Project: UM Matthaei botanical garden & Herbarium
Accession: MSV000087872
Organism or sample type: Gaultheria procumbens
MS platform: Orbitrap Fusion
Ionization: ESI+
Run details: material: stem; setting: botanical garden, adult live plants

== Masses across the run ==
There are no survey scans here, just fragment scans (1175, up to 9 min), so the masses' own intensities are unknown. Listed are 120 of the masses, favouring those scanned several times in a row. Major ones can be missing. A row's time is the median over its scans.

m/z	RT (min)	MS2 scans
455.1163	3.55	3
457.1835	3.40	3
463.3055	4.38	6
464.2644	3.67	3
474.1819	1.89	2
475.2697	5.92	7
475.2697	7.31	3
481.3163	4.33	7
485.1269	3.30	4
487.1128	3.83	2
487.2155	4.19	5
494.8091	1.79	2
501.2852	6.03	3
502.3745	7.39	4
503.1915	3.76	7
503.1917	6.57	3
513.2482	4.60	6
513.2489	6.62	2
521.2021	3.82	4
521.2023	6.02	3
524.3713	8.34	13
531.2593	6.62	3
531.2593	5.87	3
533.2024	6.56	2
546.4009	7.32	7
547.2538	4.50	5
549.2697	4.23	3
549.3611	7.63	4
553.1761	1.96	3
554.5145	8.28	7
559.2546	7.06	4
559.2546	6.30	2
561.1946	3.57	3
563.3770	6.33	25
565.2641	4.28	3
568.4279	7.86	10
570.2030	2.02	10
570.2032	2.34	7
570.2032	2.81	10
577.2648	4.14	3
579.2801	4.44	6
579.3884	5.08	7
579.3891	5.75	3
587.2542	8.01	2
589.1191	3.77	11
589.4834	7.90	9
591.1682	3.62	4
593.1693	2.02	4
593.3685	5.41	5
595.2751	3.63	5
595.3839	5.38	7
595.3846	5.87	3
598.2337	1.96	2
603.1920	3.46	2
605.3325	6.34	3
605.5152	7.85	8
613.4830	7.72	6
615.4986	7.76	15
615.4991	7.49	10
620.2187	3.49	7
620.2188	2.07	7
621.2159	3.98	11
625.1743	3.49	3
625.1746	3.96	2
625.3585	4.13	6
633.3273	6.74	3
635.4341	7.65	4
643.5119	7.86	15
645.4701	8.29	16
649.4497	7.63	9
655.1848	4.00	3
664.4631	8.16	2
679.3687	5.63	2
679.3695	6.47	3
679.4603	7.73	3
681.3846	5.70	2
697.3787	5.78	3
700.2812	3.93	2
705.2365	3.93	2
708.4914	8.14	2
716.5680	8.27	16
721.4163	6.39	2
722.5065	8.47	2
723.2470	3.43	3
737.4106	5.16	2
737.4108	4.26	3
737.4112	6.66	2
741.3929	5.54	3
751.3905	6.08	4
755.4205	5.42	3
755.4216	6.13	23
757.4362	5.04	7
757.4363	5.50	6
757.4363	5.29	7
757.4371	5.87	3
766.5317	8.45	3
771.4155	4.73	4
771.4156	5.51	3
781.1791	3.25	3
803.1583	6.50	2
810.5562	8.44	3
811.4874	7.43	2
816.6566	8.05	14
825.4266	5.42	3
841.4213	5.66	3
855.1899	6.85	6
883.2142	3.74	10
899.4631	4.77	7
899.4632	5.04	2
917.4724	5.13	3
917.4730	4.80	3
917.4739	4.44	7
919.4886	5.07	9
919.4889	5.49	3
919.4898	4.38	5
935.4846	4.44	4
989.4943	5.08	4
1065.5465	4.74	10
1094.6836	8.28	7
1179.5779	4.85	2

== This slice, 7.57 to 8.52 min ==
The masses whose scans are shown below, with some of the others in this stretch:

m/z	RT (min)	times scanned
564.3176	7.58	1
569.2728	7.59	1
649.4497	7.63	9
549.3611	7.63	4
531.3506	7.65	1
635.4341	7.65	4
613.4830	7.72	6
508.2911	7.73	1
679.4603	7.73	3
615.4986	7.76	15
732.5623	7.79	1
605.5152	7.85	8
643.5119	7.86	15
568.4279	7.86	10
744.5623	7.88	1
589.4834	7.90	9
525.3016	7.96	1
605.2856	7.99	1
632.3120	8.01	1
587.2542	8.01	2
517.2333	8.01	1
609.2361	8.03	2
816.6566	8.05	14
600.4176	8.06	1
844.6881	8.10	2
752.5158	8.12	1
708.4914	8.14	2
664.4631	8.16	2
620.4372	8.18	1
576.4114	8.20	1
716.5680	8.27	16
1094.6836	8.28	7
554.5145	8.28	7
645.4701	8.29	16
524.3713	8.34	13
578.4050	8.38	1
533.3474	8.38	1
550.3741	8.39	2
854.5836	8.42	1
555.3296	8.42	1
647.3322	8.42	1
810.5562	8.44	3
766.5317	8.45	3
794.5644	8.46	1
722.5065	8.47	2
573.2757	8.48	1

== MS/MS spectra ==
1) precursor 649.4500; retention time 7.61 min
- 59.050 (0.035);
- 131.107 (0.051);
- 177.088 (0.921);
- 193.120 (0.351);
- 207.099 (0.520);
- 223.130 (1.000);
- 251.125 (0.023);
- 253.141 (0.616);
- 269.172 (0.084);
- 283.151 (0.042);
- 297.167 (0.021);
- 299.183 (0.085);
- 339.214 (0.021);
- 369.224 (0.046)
Best ion formula, uncertain: C32H66NaO11+. This ion alone may not settle the call. Estimated probability 0.61.
Fragment ions:
- 131.107 C7H15O2+
- 269.172 C13H26NaO4+
- 299.183 C14H28NaO5+

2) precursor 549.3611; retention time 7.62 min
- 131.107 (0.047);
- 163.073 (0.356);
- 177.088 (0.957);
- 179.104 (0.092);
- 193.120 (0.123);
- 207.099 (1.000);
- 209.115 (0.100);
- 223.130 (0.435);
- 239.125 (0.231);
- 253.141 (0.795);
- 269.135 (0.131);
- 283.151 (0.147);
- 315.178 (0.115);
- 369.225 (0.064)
Candidate ion formulas, none certain: C26H54NaO10+ 0.16.

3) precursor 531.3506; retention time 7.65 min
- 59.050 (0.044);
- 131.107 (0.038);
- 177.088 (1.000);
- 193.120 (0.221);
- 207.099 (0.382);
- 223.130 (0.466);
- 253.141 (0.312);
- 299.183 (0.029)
Candidate ion formulas, none certain: C26H52NaO9+ 0.32.

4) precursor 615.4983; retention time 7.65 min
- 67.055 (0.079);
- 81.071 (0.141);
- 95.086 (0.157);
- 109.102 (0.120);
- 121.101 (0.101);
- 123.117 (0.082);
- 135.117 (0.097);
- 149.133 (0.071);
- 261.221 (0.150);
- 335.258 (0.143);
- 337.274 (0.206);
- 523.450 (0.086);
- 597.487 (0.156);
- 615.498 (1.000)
Ion formula C39H67O5+; adduct and structure open. Estimated probability 0.99. Class: Glycerolipids.
Fragment ions:
- 67.055 C5H7+
- 81.071 C6H9+
- 95.086 C7H11+
- 109.102 C8H13+
- 121.101 C9H13+
- 123.117 C9H15+
- 135.117 C10H15+
- 149.133 C11H17+
- 261.221 C18H29O+
- 335.258 C21H35O3+
- 337.274 C21H37O3+
- 523.450 C36H59O2+
- 597.487 C39H65O4+
- 615.498 precursor

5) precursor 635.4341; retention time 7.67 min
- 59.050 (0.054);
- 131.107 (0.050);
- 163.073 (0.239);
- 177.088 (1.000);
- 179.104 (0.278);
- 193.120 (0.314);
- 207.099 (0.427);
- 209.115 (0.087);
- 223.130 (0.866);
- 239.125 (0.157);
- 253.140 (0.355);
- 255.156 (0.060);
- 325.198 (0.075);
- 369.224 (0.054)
Best ion formula, uncertain: C40H59O6+. A better scan would help confirm this. Much of the strong signal is not assigned to this ion.

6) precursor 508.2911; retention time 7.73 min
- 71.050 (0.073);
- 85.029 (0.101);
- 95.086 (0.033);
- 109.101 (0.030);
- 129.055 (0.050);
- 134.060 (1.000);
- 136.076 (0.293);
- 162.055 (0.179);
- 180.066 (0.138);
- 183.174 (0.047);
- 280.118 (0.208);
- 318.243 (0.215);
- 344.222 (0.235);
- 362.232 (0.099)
Likely formula C27H41NO8 ([M+H]+, ion C27H42NO8+). Estimated probability 0.93.
Fragment ions:
- 71.050 C4H7O+
- 85.029 C4H5O2+
- 129.055 C6H9O3+
- 134.060 C8H8NO+
- 136.076 C8H10NO+
- 162.055 C9H8NO2+
- 180.066 C9H10NO3+
- 183.174 C12H23O+
- 280.118 C14H18NO5+
- 318.243 C20H32NO2+
- 344.222 C21H30NO3+
- 362.232 C21H32NO4+
Structure candidates for C27H41NO8 [M+H]+, most likely first:
- CCCCCCCCCCCC(=O)NC(=Cc1ccc(OC2OC(C)C(O)C(O)C2O)cc1)C(=O)O (in silico): 19%
- not listed: 81%

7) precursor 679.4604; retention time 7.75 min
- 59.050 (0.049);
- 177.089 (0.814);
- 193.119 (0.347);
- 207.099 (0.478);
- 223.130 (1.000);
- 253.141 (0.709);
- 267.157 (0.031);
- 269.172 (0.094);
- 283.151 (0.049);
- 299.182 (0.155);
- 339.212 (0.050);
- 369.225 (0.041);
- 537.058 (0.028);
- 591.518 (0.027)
Likely PPG (11), CC(O)COC(C)COC(C)COC(C)COC(C)COC(C)COC(C)COC(C)COC(C)COC(C)COC(C)CO (C33H68O12, [M+Na]+). Estimated probability 0.81. Class: Organooxygen compounds. This ion alone may not settle the call.
Fragment ions:
- 59.050 C3H7O+
- 269.172 C13H26NaO4+
- 299.182 C14H28NaO5+

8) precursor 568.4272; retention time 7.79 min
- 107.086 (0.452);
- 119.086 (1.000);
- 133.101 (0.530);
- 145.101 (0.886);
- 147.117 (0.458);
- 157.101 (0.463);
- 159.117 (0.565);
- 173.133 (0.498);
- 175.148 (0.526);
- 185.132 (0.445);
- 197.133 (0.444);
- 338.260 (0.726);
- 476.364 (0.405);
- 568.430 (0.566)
Candidate ion formulas, none certain: C36H59NO2P+ 0.14. Fragments with one fitting formula: 173.133 C13H17+, 159.117 C12H15+, 157.101 C12H13+, 147.117 C11H15+, 145.101 C11H13+, 133.101 C10H13+, 119.086 C9H11+, 107.086 C8H11+.

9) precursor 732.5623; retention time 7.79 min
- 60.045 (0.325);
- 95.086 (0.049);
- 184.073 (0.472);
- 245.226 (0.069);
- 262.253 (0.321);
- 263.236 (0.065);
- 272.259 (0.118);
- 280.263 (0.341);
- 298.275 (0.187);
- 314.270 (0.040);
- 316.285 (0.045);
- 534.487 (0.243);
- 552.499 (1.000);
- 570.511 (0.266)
Losses from the precursor: C6H10O5 to 570.511, C6H12O6 to 552.499. Fragments with one fitting formula: 60.045 C2H6NO+.

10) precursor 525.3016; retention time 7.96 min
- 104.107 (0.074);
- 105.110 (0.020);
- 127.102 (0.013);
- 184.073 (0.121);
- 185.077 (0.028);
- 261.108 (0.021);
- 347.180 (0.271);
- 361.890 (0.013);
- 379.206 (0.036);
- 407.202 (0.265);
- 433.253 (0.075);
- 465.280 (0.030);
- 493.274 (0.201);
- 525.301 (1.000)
Candidate ion formulas, none certain: C23H45N2O11+ 0.24. Losses from the precursor: CH4O to 493.274, C2H4O2 to 465.280. Fragments with one fitting formula: 104.107 C5H14NO+. Possible markers: 104.107 (choline).

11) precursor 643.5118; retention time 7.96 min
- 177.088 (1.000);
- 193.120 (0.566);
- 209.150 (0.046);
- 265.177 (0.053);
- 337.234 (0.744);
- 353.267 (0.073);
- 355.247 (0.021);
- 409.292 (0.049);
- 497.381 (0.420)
Best ion formula, uncertain: C41H69O5+. What was isolated is the M+2 isotope of that ion.

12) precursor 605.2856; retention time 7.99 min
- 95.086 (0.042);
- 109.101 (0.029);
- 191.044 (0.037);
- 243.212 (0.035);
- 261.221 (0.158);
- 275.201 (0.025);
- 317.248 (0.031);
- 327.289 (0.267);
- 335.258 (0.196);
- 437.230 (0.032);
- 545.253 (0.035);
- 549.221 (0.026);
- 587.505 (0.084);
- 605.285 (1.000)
Likely formula C30H47O9P ([M+Na]+, ion C30H47NaO9P+). This ion alone may not settle the call. Estimated probability 0.74.
Fragment ions:
- 95.086 C7H11+
- 109.101 C8H13+
- 191.044 C5H13NaO4P+
- 243.212 C18H27+
- 261.221 C18H29O+
- 275.201 C18H27O2+
- 317.248 C21H33O2+
- 327.289 C20H39O3+
- 335.258 C21H35O3+
- 549.221 C26H39NaO9P+
- 605.285 precursor

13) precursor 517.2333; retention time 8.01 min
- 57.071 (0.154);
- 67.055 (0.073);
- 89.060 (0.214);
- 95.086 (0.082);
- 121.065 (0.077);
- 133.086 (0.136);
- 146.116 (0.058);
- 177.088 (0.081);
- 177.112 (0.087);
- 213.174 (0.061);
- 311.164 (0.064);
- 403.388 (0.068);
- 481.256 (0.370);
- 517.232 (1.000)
Best ion formula, uncertain: C30H33N2O6+. Estimated probability 0.53.
Fragment ions:
- 57.071 C4H9+
- 67.055 C5H7+
- 95.086 C7H11+
- 121.065 C8H9O+
- 311.164 C20H23O3+
- 517.232 precursor
Structure candidates for C30H32N2O6 [M+H]+, most likely first:
- COc1ccc(C2C(C(=O)C(C)(C)C)N3N=Cc4ccccc4C3C23C(=O)OC2(CCCC2)OC3=O)cc1: 36%
- not listed: 64%

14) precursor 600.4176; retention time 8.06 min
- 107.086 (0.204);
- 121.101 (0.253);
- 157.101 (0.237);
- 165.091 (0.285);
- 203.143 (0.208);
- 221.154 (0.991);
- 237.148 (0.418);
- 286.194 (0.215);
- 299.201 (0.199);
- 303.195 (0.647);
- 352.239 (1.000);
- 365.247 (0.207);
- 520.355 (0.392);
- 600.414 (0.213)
Candidate ion formulas, none certain: C36H59NO4P+ 0.23. Fragments with one fitting formula: 157.101 C12H13+, 121.101 C9H13+, 107.086 C8H11+.

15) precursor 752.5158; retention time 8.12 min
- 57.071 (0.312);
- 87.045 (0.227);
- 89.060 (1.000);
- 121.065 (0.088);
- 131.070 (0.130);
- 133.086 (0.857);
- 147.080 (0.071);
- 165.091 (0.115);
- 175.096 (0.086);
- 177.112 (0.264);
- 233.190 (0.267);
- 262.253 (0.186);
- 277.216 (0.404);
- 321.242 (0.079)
Likely CC(C)(C)CC(C)(C)c1ccc(OCCOCCOCCOCCOCCOCCOCCOCCOCCOCCOCCOCCO)cc1 (C38H70O13, [M+NH4]+). Estimated probability 0.73. Class: Benzene and substituted derivatives.
Fragment ions:
- 57.071 C4H9+
- 87.045 C4H7O2+
- 89.060 C4H9O2+
- 121.065 C8H9O+
- 131.070 C6H11O3+
- 133.086 C6H13O3+
- 147.080 C10H11O+
- 165.091 C10H13O2+
- 175.096 C8H15O4+
- 177.112 C8H17O4+
- 233.190 C16H25O+
- 262.253 C18H32N+
- 277.216 C18H29O2+
- 321.242 C20H33O3+
Structure candidates for C38H70O13 [M+NH4]+, most likely first:
- CC(C)(C)CC(C)(C)c1ccc(OCCOCCOCCOCCOCCOCCOCCOCCOCCOCCOCCOCCO)cc1: 73%
- CCCCCCCCc1ccc(OCCOCCOCCOCCOCCOCCOCCOCCOCCOCCOCCOCCO)cc1: 4%
- not listed: 23%

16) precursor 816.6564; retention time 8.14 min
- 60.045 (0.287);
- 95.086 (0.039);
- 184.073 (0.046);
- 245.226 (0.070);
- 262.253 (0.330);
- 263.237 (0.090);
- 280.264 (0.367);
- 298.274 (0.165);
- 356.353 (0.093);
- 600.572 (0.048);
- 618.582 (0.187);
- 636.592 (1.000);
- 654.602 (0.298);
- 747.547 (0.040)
Tentatively the lipid HexCer 40:1;O4 (C46H89NO10, [M+H]+). Estimated probability 0.67.
Fragment ions:
- 60.045 C2H6NO+
- 245.226 C18H29+
- 262.253 C18H32N+
- 263.237 C18H31O+
- 280.264 C18H34NO+
- 298.274 C18H36NO2+
- 356.353 C22H46NO2+
- 618.582 C40H76NO3+
- 636.592 C40H78NO4+
- 654.602 C40H80NO5+

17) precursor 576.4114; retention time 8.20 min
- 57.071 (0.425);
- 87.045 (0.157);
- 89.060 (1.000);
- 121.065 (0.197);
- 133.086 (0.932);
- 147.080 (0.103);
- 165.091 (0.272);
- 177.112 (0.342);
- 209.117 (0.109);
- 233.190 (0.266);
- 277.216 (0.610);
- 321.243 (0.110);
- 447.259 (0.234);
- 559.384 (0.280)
[M+NH4]+ of C30H54O9; best candidate, uncertain: Anapoe-X-114, CC(C)(C)CC(C)(C)c1ccc(OCCOCCOCCOCCOCCOCCOCCOCCO)cc1. Estimated probability 0.54.
Fragment ions:
- 57.071 C4H9+
- 87.045 C4H7O2+
- 89.060 C4H9O2+
- 121.065 C8H9O+
- 133.086 C6H13O3+
- 147.080 C10H11O+
- 165.091 C10H13O2+
- 177.112 C8H17O4+
- 209.117 C12H17O3+
- 233.190 C16H25O+
- 277.216 C18H29O2+
- 447.259 C22H39O9+
- 559.384 C30H55O9+
Structure candidates for C30H54O9 [M+NH4]+, most likely first:
- Anapoe-X-114, CC(C)(C)CC(C)(C)c1ccc(OCCOCCOCCOCCOCCOCCOCCOCCO)cc1: 54%
- CCCCCCCCc1ccc(OCCOCCOCCOCCOCCOCCOCCOCCO)cc1: 11%
- not listed: 35%

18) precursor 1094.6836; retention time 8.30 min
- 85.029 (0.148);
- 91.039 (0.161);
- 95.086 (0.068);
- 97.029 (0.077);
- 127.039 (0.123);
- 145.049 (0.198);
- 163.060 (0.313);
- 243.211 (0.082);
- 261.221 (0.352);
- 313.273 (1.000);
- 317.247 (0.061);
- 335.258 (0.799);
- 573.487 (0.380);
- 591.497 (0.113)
Fragments with one fitting formula: 127.039 C6H7O3+, 97.029 C5H5O2+, 95.086 C7H11+, 91.039 C3H7O3+, 85.029 C4H5O2+.

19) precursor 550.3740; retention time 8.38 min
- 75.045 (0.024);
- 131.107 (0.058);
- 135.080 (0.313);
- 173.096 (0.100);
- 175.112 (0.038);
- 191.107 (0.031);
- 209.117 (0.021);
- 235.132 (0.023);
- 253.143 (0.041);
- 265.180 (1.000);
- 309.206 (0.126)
[M+NH4]+ of C31H48O7; best candidate, uncertain: CCCCOCCOCC(O)COc1ccc(C(C)(C)c2ccc(OCC(O)COCCCC)cc2)cc1. Estimated probability 0.65. Class: Benzene and substituted derivatives.
Fragment ions:
- 131.107 C7H15O2+
- 135.080 C9H11O+
- 173.096 C12H13O+
- 253.143 C14H21O4+
- 265.180 C16H25O3+
- 309.206 C18H29O4+
Structure candidates for C31H48O7 [M+NH4]+, most likely first:
- CCCCOCCOCC(O)COc1ccc(C(C)(C)c2ccc(OCC(O)COCCCC)cc2)cc1: 65%
- CC(C)COCCOCC(O)COc1ccc(C(C)(C)c2ccc(OCC(O)COCC(C)C)cc2)cc1 (in silico): 3%
- not listed: 32%

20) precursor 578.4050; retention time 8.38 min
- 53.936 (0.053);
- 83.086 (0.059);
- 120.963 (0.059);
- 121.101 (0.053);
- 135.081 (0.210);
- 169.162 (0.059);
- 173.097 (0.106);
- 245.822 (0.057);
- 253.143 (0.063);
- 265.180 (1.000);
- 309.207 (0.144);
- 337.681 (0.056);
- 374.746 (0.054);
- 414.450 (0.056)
Likely formula C33H52O7 ([M+NH4]+, ion C33H56NO7+). Estimated probability 0.85. Class: Benzene and substituted derivatives.
Fragment ions:
- 83.086 C6H11+
- 121.101 C9H13+
- 135.081 C9H11O+
- 173.097 C12H13O+
- 253.143 C14H21O4+
- 265.180 C16H25O3+
- 309.207 C18H29O4+

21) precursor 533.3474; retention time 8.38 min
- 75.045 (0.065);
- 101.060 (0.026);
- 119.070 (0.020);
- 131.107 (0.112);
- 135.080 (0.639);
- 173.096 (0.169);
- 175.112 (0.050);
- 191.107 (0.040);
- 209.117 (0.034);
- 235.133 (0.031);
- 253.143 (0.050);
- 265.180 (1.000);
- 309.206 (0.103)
Comes out with scan 19, and together they fit one molecule, C31H48O7, as [M+NH4]+ there and [M+H]+ here. Likely CCCCOCCOCC(O)COc1ccc(C(C)(C)c2ccc(OCC(O)COCCCC)cc2)cc1 (C31H48O7, [M+H]+). Estimated probability 0.74. Class: Benzene and substituted derivatives.
Fragment ions:
- 75.045 C3H7O2+
- 131.107 C7H15O2+
- 135.080 C9H11O+
- 173.096 C12H13O+
- 175.112 C12H15O+
- 191.107 C12H15O2+
- 253.143 C14H21O4+
- 265.180 C16H25O3+
- 309.206 C18H29O4+
Structure candidates for C31H48O7 [M+H]+, most likely first:
- CCCCOCCOCC(O)COc1ccc(C(C)(C)c2ccc(OCC(O)COCCCC)cc2)cc1: 74%
- not listed: 26%

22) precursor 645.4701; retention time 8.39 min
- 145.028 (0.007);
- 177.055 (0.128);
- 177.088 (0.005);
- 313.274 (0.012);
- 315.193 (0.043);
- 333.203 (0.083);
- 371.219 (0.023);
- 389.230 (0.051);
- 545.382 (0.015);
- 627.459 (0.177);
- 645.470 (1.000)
Best ion formula, uncertain: C37H66NaO7+.
Fragment ions:
- 177.055 C10H9O3+
- 313.274 C19H37O3+
- 315.193 C18H28NaO3+
- 333.203 C18H30NaO4+
- 371.219 C21H32NaO4+
- 389.230 C21H34NaO5+
- 545.382 C31H54NaO6+
- 627.459 C37H64NaO6+
- 645.470 precursor

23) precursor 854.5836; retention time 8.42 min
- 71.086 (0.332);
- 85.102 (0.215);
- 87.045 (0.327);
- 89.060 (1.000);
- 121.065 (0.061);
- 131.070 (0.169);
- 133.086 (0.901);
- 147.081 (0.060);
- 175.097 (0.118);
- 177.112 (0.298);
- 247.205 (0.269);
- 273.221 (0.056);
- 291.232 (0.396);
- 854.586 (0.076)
Tentatively CCCCCCCCCc1ccc(OCCOCCOCCOCCOCCOCCOCCOCCOCCOCCOCCOCCOCCOCCO)cc1 or a related isomer (C43H80O15, [M+NH4]+). Estimated probability 0.52.
Fragment ions:
- 71.086 C5H11+
- 85.102 C6H13+
- 87.045 C4H7O2+
- 89.060 C4H9O2+
- 121.065 C8H9O+
- 131.070 C6H11O3+
- 133.086 C6H13O3+
- 147.081 C10H11O+
- 175.097 C8H15O4+
- 177.112 C8H17O4+
- 247.205 C17H27O+
- 273.221 C19H29O+
- 291.232 C19H31O2+
- 854.586 precursor
Structure candidates for C43H80O15 [M+NH4]+, most likely first:
- CCCCCCCCCc1ccc(OCCOCCOCCOCCOCCOCCOCCOCCOCCOCCOCCOCCOCCOCCO)cc1: 33%
- CCC(C)CCC(CC)c1ccc(OCCOCCOCCOCCOCCOCCOCCOCCOCCOCCOCCOCCOCCOCCO)cc1: 6%
- CCCCCCC(C)(C)c1ccc(OCCOCCOCCOCCOCCOCCOCCOCCOCCOCCOCCOCCOCCOCCO)cc1: 4%
- not listed: 57%

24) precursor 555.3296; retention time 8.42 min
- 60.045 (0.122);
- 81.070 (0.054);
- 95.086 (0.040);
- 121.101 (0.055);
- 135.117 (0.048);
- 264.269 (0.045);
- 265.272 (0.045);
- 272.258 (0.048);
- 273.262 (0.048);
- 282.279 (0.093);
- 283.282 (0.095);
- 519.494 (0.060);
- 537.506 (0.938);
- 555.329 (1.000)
Appears at about the same time as scan 21, and together they fit one molecule, C31H48O7, as [M+H]+ there and [M+Na]+ here. That would make the ion C31H48NaO7+.

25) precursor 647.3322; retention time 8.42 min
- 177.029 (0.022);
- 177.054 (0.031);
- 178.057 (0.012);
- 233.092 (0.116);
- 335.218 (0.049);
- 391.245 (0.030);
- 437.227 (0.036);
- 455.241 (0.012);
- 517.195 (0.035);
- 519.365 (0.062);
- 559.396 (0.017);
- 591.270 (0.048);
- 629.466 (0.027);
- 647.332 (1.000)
Best ion formula, uncertain: C33H53NaO9P+. This ion alone may not settle the call. Estimated probability 0.68.
Fragment ions:
- 177.029 C4H11NaO4P+
- 177.054 C10H9O3+
- 233.092 C8H19NaO4P+
- 335.218 C18H32NaO4+
- 391.245 C21H36NaO5+
- 437.227 C18H39NaO8P+
- 517.195 C25H35NaO8P+
- 591.270 C29H45NaO9P+
- 647.332 precursor

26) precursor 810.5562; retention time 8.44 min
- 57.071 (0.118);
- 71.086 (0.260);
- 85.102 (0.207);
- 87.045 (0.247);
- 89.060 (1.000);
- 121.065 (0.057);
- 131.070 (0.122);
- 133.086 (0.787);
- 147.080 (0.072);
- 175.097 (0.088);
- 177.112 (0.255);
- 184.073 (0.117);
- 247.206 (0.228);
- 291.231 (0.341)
Tentatively CCCCCCCCCc1ccc(OCCOCCOCCOCCOCCOCCOCCOCCOCCOCCOCCOCCOCCO)cc1 or a related isomer (C41H76O14, [M+NH4]+). Estimated probability 0.52.
Fragment ions:
- 57.071 C4H9+
- 71.086 C5H11+
- 85.102 C6H13+
- 87.045 C4H7O2+
- 89.060 C4H9O2+
- 121.065 C8H9O+
- 131.070 C6H11O3+
- 133.086 C6H13O3+
- 147.080 C10H11O+
- 175.097 C8H15O4+
- 177.112 C8H17O4+
- 247.206 C17H27O+
- 291.231 C19H31O2+
Structure candidates for C41H76O14 [M+NH4]+, most likely first:
- CCCCCCCCCc1ccc(OCCOCCOCCOCCOCCOCCOCCOCCOCCOCCOCCOCCOCCO)cc1: 23%
- CCCCCCC(C)(C)c1ccc(OCCOCCOCCOCCOCCOCCOCCOCCOCCOCCOCCOCCOCCO)cc1: 5%
- CCC(C)CCC(CC)c1ccc(OCCOCCOCCOCCOCCOCCOCCOCCOCCOCCOCCOCCOCCO)cc1: 5%
- CCCCCC(C)(CC)c1ccc(OCCOCCOCCOCCOCCOCCOCCOCCOCCOCCOCCOCCOCCO)cc1: 3%
- not listed: 64%

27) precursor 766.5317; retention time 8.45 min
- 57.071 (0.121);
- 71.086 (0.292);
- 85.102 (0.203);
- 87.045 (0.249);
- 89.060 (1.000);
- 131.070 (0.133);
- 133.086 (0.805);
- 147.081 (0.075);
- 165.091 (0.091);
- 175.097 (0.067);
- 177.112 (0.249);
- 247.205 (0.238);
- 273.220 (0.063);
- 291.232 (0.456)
Tentatively CCCCCCCCCc1ccc(OCCOCCOCCOCCOCCOCCOCCOCCOCCOCCOCCOCCO)cc1 or a related isomer (C39H72O13, [M+NH4]+). Estimated probability 0.52.
Fragment ions:
- 57.071 C4H9+
- 71.086 C5H11+
- 85.102 C6H13+
- 87.045 C4H7O2+
- 89.060 C4H9O2+
- 131.070 C6H11O3+
- 133.086 C6H13O3+
- 147.081 C10H11O+
- 165.091 C10H13O2+
- 175.097 C8H15O4+
- 177.112 C8H17O4+
- 247.205 C17H27O+
- 291.232 C19H31O2+
Structure candidates for C39H72O13 [M+NH4]+, most likely first:
- CCCCCCCCCc1ccc(OCCOCCOCCOCCOCCOCCOCCOCCOCCOCCOCCOCCO)cc1: 33%
- CCCCCCC(C)(C)c1ccc(OCCOCCOCCOCCOCCOCCOCCOCCOCCOCCOCCOCCO)cc1: 4%
- not listed: 63%

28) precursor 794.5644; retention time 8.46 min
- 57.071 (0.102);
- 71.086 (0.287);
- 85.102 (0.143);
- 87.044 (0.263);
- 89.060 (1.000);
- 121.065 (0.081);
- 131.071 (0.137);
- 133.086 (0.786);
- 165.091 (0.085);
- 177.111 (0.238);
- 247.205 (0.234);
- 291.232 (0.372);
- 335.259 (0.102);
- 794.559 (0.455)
Fragments with one fitting formula: 133.086 C6H13O3+, 131.071 C6H11O3+, 121.065 C8H9O+, 89.060 C4H9O2+, 87.044 C4H7O2+, 85.102 C6H13+, 71.086 C5H11+, 57.071 C4H9+. Possible markers: 133.086 (polyethylene glycol unit), 89.060 (polyethylene glycol unit).

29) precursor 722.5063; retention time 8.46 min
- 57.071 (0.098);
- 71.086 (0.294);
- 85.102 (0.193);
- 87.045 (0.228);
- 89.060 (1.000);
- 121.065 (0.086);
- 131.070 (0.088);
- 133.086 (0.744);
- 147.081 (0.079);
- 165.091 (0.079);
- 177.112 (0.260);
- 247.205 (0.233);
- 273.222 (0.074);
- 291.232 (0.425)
Tentatively CCCCCCCCCc1ccc(OCCOCCOCCOCCOCCOCCOCCOCCOCCOCCOCCO)cc1 or a related isomer (C37H68O12, [M+NH4]+). Estimated probability 0.52. Class: Phenol ethers.
Fragment ions:
- 57.071 C4H9+
- 71.086 C5H11+
- 85.102 C6H13+
- 87.045 C4H7O2+
- 89.060 C4H9O2+
- 121.065 C8H9O+
- 131.070 C6H11O3+
- 133.086 C6H13O3+
- 147.081 C10H11O+
- 165.091 C10H13O2+
- 177.112 C8H17O4+
- 247.205 C17H27O+
- 273.222 C19H29O+
- 291.232 C19H31O2+
Structure candidates for C37H68O12 [M+NH4]+, most likely first:
- CCCCCCCCCc1ccc(OCCOCCOCCOCCOCCOCCOCCOCCOCCOCCOCCO)cc1: 37%
- CCCCCCC(C)(C)c1ccc(OCCOCCOCCOCCOCCOCCOCCOCCOCCOCCOCCO)cc1: 11%
- CCC(C)CCC(CC)c1ccc(OCCOCCOCCOCCOCCOCCOCCOCCOCCOCCOCCO)cc1: 6%
- not listed: 46%

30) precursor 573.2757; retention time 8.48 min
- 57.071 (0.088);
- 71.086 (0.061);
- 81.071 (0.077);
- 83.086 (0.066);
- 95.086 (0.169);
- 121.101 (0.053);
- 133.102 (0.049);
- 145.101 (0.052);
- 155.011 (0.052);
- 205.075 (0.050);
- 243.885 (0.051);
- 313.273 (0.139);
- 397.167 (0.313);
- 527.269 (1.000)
Candidate ion formulas, none certain: C25H41N4O11+ 0.32. Losses from the precursor: CH2O2 to 527.269. Fragments with one fitting formula: 145.101 C11H13+, 121.101 C9H13+, 95.086 C7H11+, 83.086 C6H11+, 81.071 C6H9+, 71.086 C5H11+, 57.071 C4H9+.

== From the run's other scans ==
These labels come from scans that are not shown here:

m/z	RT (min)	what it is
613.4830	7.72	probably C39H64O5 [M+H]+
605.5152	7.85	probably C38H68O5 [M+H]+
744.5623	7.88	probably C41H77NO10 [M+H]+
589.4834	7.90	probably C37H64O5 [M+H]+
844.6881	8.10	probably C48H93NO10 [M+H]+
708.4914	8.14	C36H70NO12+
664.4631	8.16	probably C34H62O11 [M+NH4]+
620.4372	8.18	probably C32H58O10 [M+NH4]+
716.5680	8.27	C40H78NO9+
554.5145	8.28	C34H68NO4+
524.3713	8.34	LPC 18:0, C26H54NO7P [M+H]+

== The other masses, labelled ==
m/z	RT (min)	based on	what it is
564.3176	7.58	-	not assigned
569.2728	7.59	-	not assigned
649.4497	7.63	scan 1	tentatively C32H66NaO11+
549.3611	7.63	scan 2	not assigned
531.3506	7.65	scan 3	not assigned
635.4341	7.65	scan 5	tentatively C40H59O6+ (the spectrum may be mixed)
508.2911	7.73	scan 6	probably C27H41NO8 [M+H]+
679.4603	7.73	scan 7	likely PPG (11), C33H68O12 [M+Na]+, usually a lab contaminant
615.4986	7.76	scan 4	C39H67O5+
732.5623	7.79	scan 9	not assigned
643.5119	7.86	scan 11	perhaps an isotope peak of C41H69O5+
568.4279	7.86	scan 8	not assigned
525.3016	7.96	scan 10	not assigned
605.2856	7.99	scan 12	probably C30H47O9P [M+Na]+
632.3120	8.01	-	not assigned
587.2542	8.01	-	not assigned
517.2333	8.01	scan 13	tentatively C30H33N2O6+
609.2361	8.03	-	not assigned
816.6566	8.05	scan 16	tentatively HexCer 40:1;O4, C46H89NO10 [M+H]+
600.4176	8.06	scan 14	not assigned
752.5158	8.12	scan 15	likely CC(C)(C)CC(C)(C)c1ccc(OCCOCCOCCOCCOCCOCCOCCOCCOCCOCCOCCOCCO)cc1, C38H70O13 [M+NH4]+, usually a lab contaminant
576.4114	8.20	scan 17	tentatively Anapoe-X-114, C30H54O9 [M+NH4]+, usually a lab contaminant
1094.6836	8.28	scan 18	not assigned
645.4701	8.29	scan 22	tentatively C37H66NaO7+
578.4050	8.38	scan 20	probably C33H52O7 [M+NH4]+
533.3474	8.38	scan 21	likely CCCCOCCOCC(O)COc1ccc(C(C)(C)c2ccc(OCC(O)COCCCC)cc2)cc1, C31H48O7 [M+H]+, usually a lab contaminant
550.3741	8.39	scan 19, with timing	probably [M+NH4]+ of the molecule that gives 533.3474 (C31H48O7), usually a lab contaminant
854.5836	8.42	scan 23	tentatively CCCCCCCCCc1ccc(OCCOCCOCCOCCOCCOCCOCCOCCOCCOCCOCCOCCOCCOCCO)cc1 or an isomer, C43H80O15 [M+NH4]+, usually a lab contaminant
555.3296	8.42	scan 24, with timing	probably [M+Na]+ of the molecule that gives 533.3474 (C31H48O7), usually a lab contaminant
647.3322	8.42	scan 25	tentatively C33H53NaO9P+
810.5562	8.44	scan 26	tentatively CCCCCCCCCc1ccc(OCCOCCOCCOCCOCCOCCOCCOCCOCCOCCOCCOCCOCCO)cc1 or an isomer, C41H76O14 [M+NH4]+, usually a lab contaminant
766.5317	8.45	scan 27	tentatively CCCCCCCCCc1ccc(OCCOCCOCCOCCOCCOCCOCCOCCOCCOCCOCCOCCO)cc1 or an isomer, C39H72O13 [M+NH4]+, usually a lab contaminant
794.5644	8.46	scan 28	not assigned
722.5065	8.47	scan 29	tentatively CCCCCCCCCc1ccc(OCCOCCOCCOCCOCCOCCOCCOCCOCCOCCOCCO)cc1 or an isomer, C37H68O12 [M+NH4]+, usually a lab contaminant
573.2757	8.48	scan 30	not assigned

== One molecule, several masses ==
- At 8.38 min, 3 masses probably come from one molecule, likely CCCCOCCOCC(O)COc1ccc(C(C)(C)c2ccc(OCC(O)COCCCC)cc2)cc1 (C31H48O7), usually a lab contaminant: 533.3474 [M+H]+, 555.3296 [M+Na]+ and 550.3741 [M+NH4]+.